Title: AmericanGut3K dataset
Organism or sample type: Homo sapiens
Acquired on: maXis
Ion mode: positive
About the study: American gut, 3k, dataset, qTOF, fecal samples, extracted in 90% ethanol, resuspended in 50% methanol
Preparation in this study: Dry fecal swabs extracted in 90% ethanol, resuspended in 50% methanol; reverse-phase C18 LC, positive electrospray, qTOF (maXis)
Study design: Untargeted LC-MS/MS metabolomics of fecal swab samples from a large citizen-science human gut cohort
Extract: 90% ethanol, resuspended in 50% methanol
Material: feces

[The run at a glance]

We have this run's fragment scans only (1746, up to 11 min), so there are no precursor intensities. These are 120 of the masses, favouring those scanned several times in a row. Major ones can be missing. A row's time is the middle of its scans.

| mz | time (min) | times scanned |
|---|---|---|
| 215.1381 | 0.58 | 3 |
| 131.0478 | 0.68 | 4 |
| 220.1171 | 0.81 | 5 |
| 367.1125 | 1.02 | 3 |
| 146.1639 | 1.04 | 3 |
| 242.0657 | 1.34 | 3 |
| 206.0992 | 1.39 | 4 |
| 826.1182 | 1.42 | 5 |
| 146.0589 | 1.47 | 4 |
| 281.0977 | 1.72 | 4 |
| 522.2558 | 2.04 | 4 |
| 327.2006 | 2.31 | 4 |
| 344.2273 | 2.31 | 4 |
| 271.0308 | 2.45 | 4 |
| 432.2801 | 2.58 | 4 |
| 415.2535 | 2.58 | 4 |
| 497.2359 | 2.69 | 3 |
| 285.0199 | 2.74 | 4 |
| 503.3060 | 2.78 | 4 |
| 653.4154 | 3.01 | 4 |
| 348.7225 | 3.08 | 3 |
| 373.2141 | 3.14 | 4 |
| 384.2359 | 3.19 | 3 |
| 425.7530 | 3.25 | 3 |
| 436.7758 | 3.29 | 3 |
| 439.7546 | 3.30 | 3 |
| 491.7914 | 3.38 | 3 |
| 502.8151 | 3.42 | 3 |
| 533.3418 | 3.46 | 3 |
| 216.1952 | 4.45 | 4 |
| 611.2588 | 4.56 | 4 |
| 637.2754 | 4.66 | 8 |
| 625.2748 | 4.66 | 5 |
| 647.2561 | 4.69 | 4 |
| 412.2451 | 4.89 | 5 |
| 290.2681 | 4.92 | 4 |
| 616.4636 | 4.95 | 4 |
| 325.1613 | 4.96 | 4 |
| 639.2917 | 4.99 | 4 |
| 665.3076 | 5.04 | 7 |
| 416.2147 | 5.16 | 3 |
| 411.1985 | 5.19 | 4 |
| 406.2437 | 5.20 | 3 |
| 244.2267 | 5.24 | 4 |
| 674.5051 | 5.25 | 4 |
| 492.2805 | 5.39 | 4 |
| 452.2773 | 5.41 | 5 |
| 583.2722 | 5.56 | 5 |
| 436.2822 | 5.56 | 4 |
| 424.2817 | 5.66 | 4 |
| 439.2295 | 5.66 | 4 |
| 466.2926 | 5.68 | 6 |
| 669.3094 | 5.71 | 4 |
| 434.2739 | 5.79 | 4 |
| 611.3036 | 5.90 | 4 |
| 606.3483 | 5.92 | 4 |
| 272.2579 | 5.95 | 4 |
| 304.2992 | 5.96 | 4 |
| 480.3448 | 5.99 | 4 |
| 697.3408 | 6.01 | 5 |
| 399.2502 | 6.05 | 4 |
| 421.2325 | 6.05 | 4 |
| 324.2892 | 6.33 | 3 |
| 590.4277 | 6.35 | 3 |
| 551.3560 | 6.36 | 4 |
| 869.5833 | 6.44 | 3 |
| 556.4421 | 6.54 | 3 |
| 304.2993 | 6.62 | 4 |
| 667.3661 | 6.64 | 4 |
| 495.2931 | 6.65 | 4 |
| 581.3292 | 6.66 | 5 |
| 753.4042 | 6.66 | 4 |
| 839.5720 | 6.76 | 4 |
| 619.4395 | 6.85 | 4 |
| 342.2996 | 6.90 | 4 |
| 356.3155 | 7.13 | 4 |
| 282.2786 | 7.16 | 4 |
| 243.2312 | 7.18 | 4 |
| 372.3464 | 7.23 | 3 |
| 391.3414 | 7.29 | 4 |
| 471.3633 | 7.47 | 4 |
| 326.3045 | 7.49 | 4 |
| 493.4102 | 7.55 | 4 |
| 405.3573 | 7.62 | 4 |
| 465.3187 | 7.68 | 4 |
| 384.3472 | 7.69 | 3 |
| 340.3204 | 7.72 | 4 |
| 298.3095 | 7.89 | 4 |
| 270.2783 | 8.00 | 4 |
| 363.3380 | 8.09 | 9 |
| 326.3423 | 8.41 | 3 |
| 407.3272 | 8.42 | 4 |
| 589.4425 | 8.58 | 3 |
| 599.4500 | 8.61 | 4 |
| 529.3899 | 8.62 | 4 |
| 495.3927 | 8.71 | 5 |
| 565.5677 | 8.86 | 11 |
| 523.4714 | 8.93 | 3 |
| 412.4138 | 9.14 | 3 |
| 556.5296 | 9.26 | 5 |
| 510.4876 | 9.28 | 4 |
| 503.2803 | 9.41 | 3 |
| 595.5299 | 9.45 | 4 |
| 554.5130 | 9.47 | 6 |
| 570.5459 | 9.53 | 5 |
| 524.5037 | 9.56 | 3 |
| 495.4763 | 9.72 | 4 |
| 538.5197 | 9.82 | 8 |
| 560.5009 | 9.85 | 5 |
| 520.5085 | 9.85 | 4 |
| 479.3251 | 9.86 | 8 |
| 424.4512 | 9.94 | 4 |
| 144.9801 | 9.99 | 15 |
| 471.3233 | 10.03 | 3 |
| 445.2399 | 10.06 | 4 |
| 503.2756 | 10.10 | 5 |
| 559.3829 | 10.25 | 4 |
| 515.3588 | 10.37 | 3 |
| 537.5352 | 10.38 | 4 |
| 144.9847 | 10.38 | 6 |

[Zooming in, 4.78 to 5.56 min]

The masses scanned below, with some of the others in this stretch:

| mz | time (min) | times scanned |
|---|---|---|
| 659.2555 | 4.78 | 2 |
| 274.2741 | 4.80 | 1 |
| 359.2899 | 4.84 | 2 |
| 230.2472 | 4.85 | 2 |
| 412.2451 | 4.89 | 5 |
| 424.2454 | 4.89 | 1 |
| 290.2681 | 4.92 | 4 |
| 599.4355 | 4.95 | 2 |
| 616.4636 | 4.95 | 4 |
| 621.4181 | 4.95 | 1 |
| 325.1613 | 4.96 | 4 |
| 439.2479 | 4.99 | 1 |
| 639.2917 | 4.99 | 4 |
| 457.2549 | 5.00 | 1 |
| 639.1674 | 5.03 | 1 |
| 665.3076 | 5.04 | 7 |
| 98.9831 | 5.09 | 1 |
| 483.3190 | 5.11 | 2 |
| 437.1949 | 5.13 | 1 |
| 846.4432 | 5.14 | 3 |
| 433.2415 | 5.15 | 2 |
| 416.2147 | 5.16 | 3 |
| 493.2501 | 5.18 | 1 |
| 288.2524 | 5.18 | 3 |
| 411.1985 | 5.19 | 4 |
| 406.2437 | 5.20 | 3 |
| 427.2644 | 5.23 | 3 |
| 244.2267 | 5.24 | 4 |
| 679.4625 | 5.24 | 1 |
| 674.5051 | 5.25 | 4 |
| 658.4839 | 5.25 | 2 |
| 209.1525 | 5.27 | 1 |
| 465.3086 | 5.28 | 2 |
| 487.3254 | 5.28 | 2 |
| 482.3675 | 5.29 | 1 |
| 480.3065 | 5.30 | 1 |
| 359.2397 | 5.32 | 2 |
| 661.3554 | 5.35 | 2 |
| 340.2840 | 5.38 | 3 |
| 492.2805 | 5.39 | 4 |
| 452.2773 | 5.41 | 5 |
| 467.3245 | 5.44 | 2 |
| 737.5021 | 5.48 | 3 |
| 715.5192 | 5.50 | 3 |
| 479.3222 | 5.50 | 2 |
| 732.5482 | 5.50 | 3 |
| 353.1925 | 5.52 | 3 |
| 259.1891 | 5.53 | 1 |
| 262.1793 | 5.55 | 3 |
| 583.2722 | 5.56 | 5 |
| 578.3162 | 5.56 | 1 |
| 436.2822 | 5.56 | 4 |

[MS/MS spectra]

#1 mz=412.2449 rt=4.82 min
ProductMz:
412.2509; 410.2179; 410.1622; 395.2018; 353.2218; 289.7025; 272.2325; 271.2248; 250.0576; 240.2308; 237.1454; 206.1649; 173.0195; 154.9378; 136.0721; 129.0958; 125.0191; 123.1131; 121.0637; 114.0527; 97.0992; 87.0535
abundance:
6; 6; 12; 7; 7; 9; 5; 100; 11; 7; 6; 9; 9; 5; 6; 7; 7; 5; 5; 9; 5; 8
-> LPE 13:0, C18H38NO7P, [M+H]+; lysophosphatidylethanolamine by its class-specific fragments.
Annotated peaks:
- m/z 271.2248 C16H31O3+ (loss of C2H8NO4P)
- m/z 240.2308 C15H30NO+ (loss of C3H9O6P)
- m/z 173.0195 C3H10O6P+
- m/z 121.0637 C8H9O+

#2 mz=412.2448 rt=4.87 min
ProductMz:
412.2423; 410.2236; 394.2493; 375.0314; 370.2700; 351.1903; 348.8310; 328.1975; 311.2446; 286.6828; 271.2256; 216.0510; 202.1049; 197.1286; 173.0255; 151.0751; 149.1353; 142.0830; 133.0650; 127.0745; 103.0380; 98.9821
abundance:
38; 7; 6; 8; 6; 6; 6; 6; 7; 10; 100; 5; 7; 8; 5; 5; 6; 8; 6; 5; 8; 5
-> [M+H]+ of LPE 13:0, C18H38NO7P (rule-based lipid annotation). Branching and the place of the chain on the backbone are not determined.
Annotated peaks:
- m/z 412.2423 precursor
- m/z 351.1903 C16H32O6P+ (loss of C2H7NO)
- m/z 271.2256 C16H31O3+ (loss of C2H8NO4P)
- m/z 202.1049 C9H16NO4+
- m/z 197.1286 C8H22O3P+
- m/z 151.0751 C9H11O2+
- m/z 127.0745 C7H11O2+
- m/z 103.0380 C4H7O3+

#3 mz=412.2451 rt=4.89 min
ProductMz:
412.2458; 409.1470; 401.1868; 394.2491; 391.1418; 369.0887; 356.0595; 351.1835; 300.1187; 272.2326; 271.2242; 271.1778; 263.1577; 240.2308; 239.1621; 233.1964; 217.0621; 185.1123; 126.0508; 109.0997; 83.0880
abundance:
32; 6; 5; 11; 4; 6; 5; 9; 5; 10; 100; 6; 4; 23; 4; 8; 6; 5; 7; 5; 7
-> Level 3: LPE 13:0 | C18H38NO7P | [M+H]+. The spectrum gives chain length, not branching or attachment site.
Annotated peaks:
- m/z 412.2458 precursor
- m/z 300.1187 C10H23NO7P+ (loss of C8H16)
- m/z 271.2242 C16H31O3+ (loss of C2H8NO4P)
- m/z 240.2308 C15H30NO+ (loss of C3H9O6P)
- m/z 109.0997 C8H13+

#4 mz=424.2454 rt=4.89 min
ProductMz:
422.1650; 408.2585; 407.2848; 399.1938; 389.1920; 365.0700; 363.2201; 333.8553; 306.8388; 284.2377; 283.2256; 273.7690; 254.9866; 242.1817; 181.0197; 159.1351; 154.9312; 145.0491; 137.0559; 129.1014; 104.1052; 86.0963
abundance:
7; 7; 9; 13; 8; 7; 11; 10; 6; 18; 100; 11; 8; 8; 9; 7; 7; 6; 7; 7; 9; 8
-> Level 3: LPE 14:1 | C19H38NO7P | [M+H]+.
Annotated peaks:
- m/z 283.2256 C17H31O3+ (loss of C2H8NO4P)
- m/z 145.0491 C6H9O4+

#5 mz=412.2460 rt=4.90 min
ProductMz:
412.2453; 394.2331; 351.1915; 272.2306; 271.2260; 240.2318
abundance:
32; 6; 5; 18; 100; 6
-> [M+H]+ of LPE 13:0, C18H38NO7P (rule-based lipid annotation).
Annotated peaks:
- m/z 412.2453 precursor
- m/z 394.2331 C18H37NO6P+ (loss of H2O)
- m/z 351.1915 C16H32O6P+ (loss of C2H7NO)

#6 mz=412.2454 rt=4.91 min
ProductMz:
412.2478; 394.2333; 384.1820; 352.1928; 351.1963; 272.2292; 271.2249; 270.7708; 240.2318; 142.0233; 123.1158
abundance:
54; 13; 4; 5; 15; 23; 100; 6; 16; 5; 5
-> Fragments are those of a lysophosphatidylethanolamine. Mass fits LPE 13:0, C18H38NO7P, as [M+H]+.
Annotated peaks:
- m/z 394.2333 C18H37NO6P+ (loss of H2O)
- m/z 271.2249 C16H31O3+ (loss of C2H8NO4P)
- m/z 123.1158 C9H15+

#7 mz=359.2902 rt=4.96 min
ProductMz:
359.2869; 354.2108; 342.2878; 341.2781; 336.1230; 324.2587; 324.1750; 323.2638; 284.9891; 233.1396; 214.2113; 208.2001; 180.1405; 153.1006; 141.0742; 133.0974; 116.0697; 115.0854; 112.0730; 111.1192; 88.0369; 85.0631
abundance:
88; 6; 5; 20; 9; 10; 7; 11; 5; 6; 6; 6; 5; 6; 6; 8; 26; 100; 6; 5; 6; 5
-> Likely formula C19H38N2O4 ([M+H]+, ion C19H39N2O4+).
Annotated peaks:
- m/z 359.2869 precursor
- m/z 341.2781 C19H37N2O3+ (loss of H2O)
- m/z 153.1006 C8H13N2O+
- m/z 116.0697 C5H10NO2+
- m/z 115.0854 C5H11N2O+
Structure candidates for C19H38N2O4 [M+H]+, most likely first:
- CCCCCCCCCCC(O)CC(=O)NC(CCCCN)C(=O)O (in silico) 5%
- CCCCCCCCCCCC(O)CC(=O)NCCCC(N)C(=O)O (in silico) 5%
- something else 90%

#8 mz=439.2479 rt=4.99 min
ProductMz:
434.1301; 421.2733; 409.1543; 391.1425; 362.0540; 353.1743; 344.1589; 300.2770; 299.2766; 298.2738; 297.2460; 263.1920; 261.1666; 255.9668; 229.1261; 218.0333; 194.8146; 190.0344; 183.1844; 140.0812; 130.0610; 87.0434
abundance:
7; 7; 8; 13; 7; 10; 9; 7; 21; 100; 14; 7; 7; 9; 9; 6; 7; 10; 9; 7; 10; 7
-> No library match. No formula scored well. Small ions: 87.0434 C4H7O2+.

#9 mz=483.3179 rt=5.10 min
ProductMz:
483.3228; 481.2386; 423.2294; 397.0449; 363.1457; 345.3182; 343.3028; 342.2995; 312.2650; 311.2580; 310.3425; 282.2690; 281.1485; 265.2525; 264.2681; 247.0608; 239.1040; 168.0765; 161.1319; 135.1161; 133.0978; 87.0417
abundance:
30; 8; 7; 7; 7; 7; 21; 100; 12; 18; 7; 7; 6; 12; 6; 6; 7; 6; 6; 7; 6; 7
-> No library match. No formula scored well. Small ions: 161.1319 C12H17+, 135.1161 C10H15+.

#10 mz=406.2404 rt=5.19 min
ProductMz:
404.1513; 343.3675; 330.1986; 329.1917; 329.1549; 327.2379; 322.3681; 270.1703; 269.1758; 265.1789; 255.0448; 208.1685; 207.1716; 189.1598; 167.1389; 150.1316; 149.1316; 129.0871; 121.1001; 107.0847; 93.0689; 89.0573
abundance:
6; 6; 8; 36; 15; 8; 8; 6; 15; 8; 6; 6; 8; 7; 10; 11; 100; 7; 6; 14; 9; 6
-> Likely formula C19H32O8 ([M+NH4]+, ion C19H36NO8+). Class: Carboxylic acids and derivatives.
Annotated peaks:
- m/z 269.1758 C18H23NO+•
- m/z 265.1789 C16H25O3+
- m/z 208.1685 C13H22NO+ (loss of C6H14O7)
- m/z 149.1316 C11H17+
- m/z 121.1001 C9H13+
- m/z 107.0847 C8H11+
- m/z 93.0689 C7H9+

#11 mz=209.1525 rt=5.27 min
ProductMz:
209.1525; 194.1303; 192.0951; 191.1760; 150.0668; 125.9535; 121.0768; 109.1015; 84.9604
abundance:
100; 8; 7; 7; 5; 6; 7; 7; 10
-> Composition C13H21O2+; not identified further. This scan alone may not settle the call.

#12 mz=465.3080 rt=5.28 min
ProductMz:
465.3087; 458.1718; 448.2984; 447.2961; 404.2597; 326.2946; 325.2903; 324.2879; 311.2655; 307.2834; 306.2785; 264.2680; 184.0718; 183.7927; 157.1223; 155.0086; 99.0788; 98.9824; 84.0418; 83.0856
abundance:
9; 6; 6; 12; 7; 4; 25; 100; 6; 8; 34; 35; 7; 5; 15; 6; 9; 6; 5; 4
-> Tentative composition C22H46N2O6P+.
Annotated peaks:
- m/z 465.3087 precursor
- m/z 447.2961 C22H44N2O5P+ (loss of H2O)
- m/z 324.2879 C20H38NO2+ (loss of C2H8NO4P)
- m/z 311.2655 C18H35N2O2+ (loss of C4H11O4P)
- m/z 184.0718 C5H15NO4P+
- m/z 155.0086 C3H8O5P+
- m/z 99.0788 C6H11O+
- m/z 98.9824 H4O4P+
- m/z 83.0856 C6H11+

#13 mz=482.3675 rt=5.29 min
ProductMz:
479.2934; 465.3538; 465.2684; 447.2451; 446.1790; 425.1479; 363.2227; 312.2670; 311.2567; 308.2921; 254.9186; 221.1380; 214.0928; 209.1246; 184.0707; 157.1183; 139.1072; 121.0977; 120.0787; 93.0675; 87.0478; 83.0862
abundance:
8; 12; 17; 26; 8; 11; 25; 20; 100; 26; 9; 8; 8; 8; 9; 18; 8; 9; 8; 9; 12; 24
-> Composition C24H52NO8+; not identified further. This scan alone may not settle the call. Much of the strong signal is not assigned to this ion.

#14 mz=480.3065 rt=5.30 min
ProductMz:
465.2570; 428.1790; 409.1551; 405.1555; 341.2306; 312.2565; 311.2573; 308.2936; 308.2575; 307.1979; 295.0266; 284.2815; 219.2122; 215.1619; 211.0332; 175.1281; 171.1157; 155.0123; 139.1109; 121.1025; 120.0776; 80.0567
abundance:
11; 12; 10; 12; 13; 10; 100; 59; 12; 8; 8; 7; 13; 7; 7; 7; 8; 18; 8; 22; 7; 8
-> Likely formula C23H46NO7P ([M+H]+, ion C23H47NO7P+). Class: Glycerophospholipids. This scan alone may not settle the call.
Annotated peaks:
- m/z 311.2573 C22H33N+•
- m/z 308.2936 C20H38NO+ (loss of C3H9O6P)
- m/z 215.1619 C12H23O3+
- m/z 171.1157 C13H15+
- m/z 139.1109 C9H15O+

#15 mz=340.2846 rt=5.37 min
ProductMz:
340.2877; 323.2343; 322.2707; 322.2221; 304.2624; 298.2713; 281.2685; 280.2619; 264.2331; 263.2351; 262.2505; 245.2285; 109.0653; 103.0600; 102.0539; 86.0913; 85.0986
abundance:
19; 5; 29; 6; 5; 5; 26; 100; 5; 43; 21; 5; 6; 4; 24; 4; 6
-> Composition C20H38NO3+; not identified further.
Annotated peaks:
- m/z 322.2707 C20H36NO2+ (loss of H2O)
- m/z 304.2624 C20H34NO+ (loss of 2 H2O)
- m/z 298.2713 C18H36NO2+ (loss of C2H2O)
- m/z 280.2619 C18H34NO+ (loss of C2H4O2)
- m/z 263.2351 C18H31O+ (loss of C2H7NO2)
- m/z 262.2505 C18H32N+ (loss of C2H6O3)
- m/z 102.0539 C4H8NO2+
Structure candidates for C20H37NO3 [M+H]+, most likely first:
- N-[(E,2S)-1-hydroxy-3-oxooctadec-4-en-2-yl]acetamide, CCCCCCCCCCCCCC=CC(=O)C(CO)NC(C)=O 33%
- something else 67%

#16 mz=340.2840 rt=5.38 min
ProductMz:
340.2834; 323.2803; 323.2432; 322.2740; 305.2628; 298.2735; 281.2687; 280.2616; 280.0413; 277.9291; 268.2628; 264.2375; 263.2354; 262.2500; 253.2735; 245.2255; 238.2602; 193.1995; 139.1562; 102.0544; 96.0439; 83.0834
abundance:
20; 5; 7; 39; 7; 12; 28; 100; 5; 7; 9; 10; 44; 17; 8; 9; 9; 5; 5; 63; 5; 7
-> Composition C20H38NO3+; not identified further.
Annotated peaks:
- m/z 340.2834 precursor
- m/z 280.2616 C18H34NO+ (loss of C2H4O2)
- m/z 263.2354 C18H31O+ (loss of C2H7NO2)
- m/z 262.2500 C18H32N+ (loss of C2H6O3)
- m/z 102.0544 C4H8NO2+
- m/z 96.0439 C5H6NO+
Structure candidates for C20H37NO3 [M+H]+, most likely first:
- N-[(E,2S)-1-hydroxy-3-oxooctadec-4-en-2-yl]acetamide, CCCCCCCCCCCCCC=CC(=O)C(CO)NC(C)=O 33%
- something else 67%

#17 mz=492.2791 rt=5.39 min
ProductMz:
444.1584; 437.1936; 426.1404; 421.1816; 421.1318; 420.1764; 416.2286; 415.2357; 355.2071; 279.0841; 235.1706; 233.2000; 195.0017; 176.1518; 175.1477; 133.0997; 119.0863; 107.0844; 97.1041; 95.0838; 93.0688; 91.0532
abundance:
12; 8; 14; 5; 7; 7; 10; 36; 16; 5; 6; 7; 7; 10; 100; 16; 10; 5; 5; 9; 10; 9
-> Tentative composition C23H42NO10+.
Annotated peaks:
- m/z 175.1477 C13H19+
- m/z 133.0997 C10H13+
- m/z 107.0844 C8H11+
- m/z 95.0838 C7H11+
- m/z 93.0688 C7H9+
- m/z 91.0532 C7H7+

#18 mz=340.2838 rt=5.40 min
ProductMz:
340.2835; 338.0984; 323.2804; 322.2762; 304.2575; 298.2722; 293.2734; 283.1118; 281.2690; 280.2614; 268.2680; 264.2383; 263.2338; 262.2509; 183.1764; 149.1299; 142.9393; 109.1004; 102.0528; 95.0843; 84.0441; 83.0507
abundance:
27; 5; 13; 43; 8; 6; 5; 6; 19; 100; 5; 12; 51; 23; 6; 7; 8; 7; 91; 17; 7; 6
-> Composition C20H38NO3+; not identified further.
Annotated peaks:
- m/z 340.2835 precursor
- m/z 298.2722 C18H36NO2+ (loss of C2H2O)
- m/z 280.2614 C18H34NO+ (loss of C2H4O2)
- m/z 263.2338 C18H31O+ (loss of C2H7NO2)
- m/z 262.2509 C18H32N+ (loss of C2H6O3)
- m/z 109.1004 C8H13+
- m/z 95.0843 C7H11+
- m/z 84.0441 C4H6NO+
Structure candidates for C20H37NO3 [M+H]+, most likely first:
- N-[(E,2S)-1-hydroxy-3-oxooctadec-4-en-2-yl]acetamide, CCCCCCCCCCCCCC=CC(=O)C(CO)NC(C)=O 33%
- something else 67%

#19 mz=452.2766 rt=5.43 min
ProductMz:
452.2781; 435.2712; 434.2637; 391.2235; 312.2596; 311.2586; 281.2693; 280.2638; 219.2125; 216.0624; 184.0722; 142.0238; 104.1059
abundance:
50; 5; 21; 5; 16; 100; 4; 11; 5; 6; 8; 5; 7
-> Composition C21H43NO7P+; not identified further. This scan alone may not settle the call.

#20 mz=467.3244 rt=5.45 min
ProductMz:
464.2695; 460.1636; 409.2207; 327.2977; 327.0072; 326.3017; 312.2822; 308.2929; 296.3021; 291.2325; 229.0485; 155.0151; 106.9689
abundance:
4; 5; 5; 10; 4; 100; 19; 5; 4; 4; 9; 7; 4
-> Tentatively the lipid PE-Cer 20:0;O2 (C22H47N2O6P, [M+H]+).
Annotated peaks:
- m/z 327.2977 C19H39N2O2+ (loss of C3H9O4P)
- m/z 326.3017 C20H40NO2+ (loss of C2H8NO4P)
- m/z 308.2929 C20H38NO+

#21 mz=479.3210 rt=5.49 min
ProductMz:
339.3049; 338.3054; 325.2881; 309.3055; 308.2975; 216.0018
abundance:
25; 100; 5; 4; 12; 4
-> Tentative composition C24H47O9+. This scan alone may not settle the call.

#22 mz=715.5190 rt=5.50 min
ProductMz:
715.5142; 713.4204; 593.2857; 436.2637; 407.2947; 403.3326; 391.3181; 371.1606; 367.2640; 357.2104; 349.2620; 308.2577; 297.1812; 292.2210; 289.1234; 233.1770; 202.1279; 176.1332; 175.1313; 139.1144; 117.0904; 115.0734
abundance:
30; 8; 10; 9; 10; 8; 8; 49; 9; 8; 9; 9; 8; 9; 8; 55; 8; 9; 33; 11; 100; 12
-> Composition C36H75O13+; not identified further. This scan alone may not settle the call.

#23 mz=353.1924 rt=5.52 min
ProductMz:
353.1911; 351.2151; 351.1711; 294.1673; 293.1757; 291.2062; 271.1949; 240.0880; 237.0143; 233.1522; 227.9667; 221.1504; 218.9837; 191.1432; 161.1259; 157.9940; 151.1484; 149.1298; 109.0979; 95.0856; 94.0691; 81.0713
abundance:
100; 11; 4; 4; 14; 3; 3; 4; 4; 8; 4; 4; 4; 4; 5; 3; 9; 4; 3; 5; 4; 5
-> Composition C17H30NaO6+; not identified further. This scan alone may not settle the call.

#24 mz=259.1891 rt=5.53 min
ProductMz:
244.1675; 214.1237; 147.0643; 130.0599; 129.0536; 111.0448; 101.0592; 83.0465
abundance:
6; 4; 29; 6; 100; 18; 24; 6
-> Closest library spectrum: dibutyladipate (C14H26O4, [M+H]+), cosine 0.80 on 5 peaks; too weak to name it. Formula candidates: C14H27O4+, score 0.80. If right, neutral C14H26O4, [M+H]+. If C14H27O4+: fragment formulas: 147.0643 C6H11O4+, 129.0536 C6H9O3+, 101.0592 C5H9O2+.

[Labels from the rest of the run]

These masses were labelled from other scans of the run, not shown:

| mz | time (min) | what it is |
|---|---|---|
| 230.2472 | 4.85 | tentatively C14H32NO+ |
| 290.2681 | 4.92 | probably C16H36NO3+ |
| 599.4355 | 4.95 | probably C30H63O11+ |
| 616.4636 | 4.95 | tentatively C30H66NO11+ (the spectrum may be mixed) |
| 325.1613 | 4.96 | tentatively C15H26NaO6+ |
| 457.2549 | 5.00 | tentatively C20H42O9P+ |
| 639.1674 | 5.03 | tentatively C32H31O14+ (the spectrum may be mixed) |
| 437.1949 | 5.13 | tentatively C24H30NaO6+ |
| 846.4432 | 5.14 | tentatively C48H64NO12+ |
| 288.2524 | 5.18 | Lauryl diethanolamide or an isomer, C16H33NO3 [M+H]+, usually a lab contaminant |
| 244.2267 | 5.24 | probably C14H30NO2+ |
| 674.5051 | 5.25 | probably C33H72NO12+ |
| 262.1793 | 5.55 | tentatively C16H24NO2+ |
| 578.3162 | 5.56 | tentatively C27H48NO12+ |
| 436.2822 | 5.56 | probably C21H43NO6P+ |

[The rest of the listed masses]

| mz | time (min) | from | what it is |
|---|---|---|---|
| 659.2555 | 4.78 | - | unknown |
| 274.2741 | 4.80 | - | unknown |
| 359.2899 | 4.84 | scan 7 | probably C19H38N2O4 [M+H]+ |
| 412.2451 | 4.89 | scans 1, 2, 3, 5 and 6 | LPE 13:0, C18H38NO7P [M+H]+ |
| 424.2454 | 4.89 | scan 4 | LPE 14:1, C19H38NO7P [M+H]+ |
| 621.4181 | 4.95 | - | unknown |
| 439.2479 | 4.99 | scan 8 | unknown |
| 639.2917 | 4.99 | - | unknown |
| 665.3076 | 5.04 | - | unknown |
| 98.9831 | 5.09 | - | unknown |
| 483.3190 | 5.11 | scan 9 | unknown |
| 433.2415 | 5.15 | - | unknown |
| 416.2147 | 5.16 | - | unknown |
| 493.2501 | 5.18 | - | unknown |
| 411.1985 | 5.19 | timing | probably [M+Na]+ of the molecule that gives 406.2437 (C19H32O8) |
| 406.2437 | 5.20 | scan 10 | probably C19H32O8 [M+NH4]+ |
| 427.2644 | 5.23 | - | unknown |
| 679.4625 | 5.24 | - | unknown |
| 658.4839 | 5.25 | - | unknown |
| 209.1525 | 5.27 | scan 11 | probably C13H21O2+ |
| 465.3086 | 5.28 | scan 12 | tentatively C22H46N2O6P+ |
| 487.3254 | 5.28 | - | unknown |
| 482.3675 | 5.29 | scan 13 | probably C24H52NO8+ (the spectrum may be mixed) |
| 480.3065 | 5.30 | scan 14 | probably C23H46NO7P [M+H]+ |
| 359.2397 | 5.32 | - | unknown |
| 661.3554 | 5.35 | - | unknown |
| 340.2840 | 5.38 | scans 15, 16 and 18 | C20H38NO3+ |
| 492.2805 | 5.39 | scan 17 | tentatively C23H42NO10+ |
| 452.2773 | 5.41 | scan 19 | probably C21H43NO7P+ |
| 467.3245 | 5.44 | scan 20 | tentatively PE-Cer 20:0;O2, C22H47N2O6P [M+H]+ |
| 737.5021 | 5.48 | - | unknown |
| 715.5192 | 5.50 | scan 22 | probably C36H75O13+ |
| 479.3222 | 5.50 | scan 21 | tentatively C24H47O9+ |
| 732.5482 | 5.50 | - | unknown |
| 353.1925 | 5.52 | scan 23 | probably C17H30NaO6+ |
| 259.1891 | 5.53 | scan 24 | unknown |
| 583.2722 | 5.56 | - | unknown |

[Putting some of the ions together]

- At 5.20 min, 2 masses probably come from one molecule, C19H32O8: 406.2437 [M+NH4]+ and 411.1985 [M+Na]+.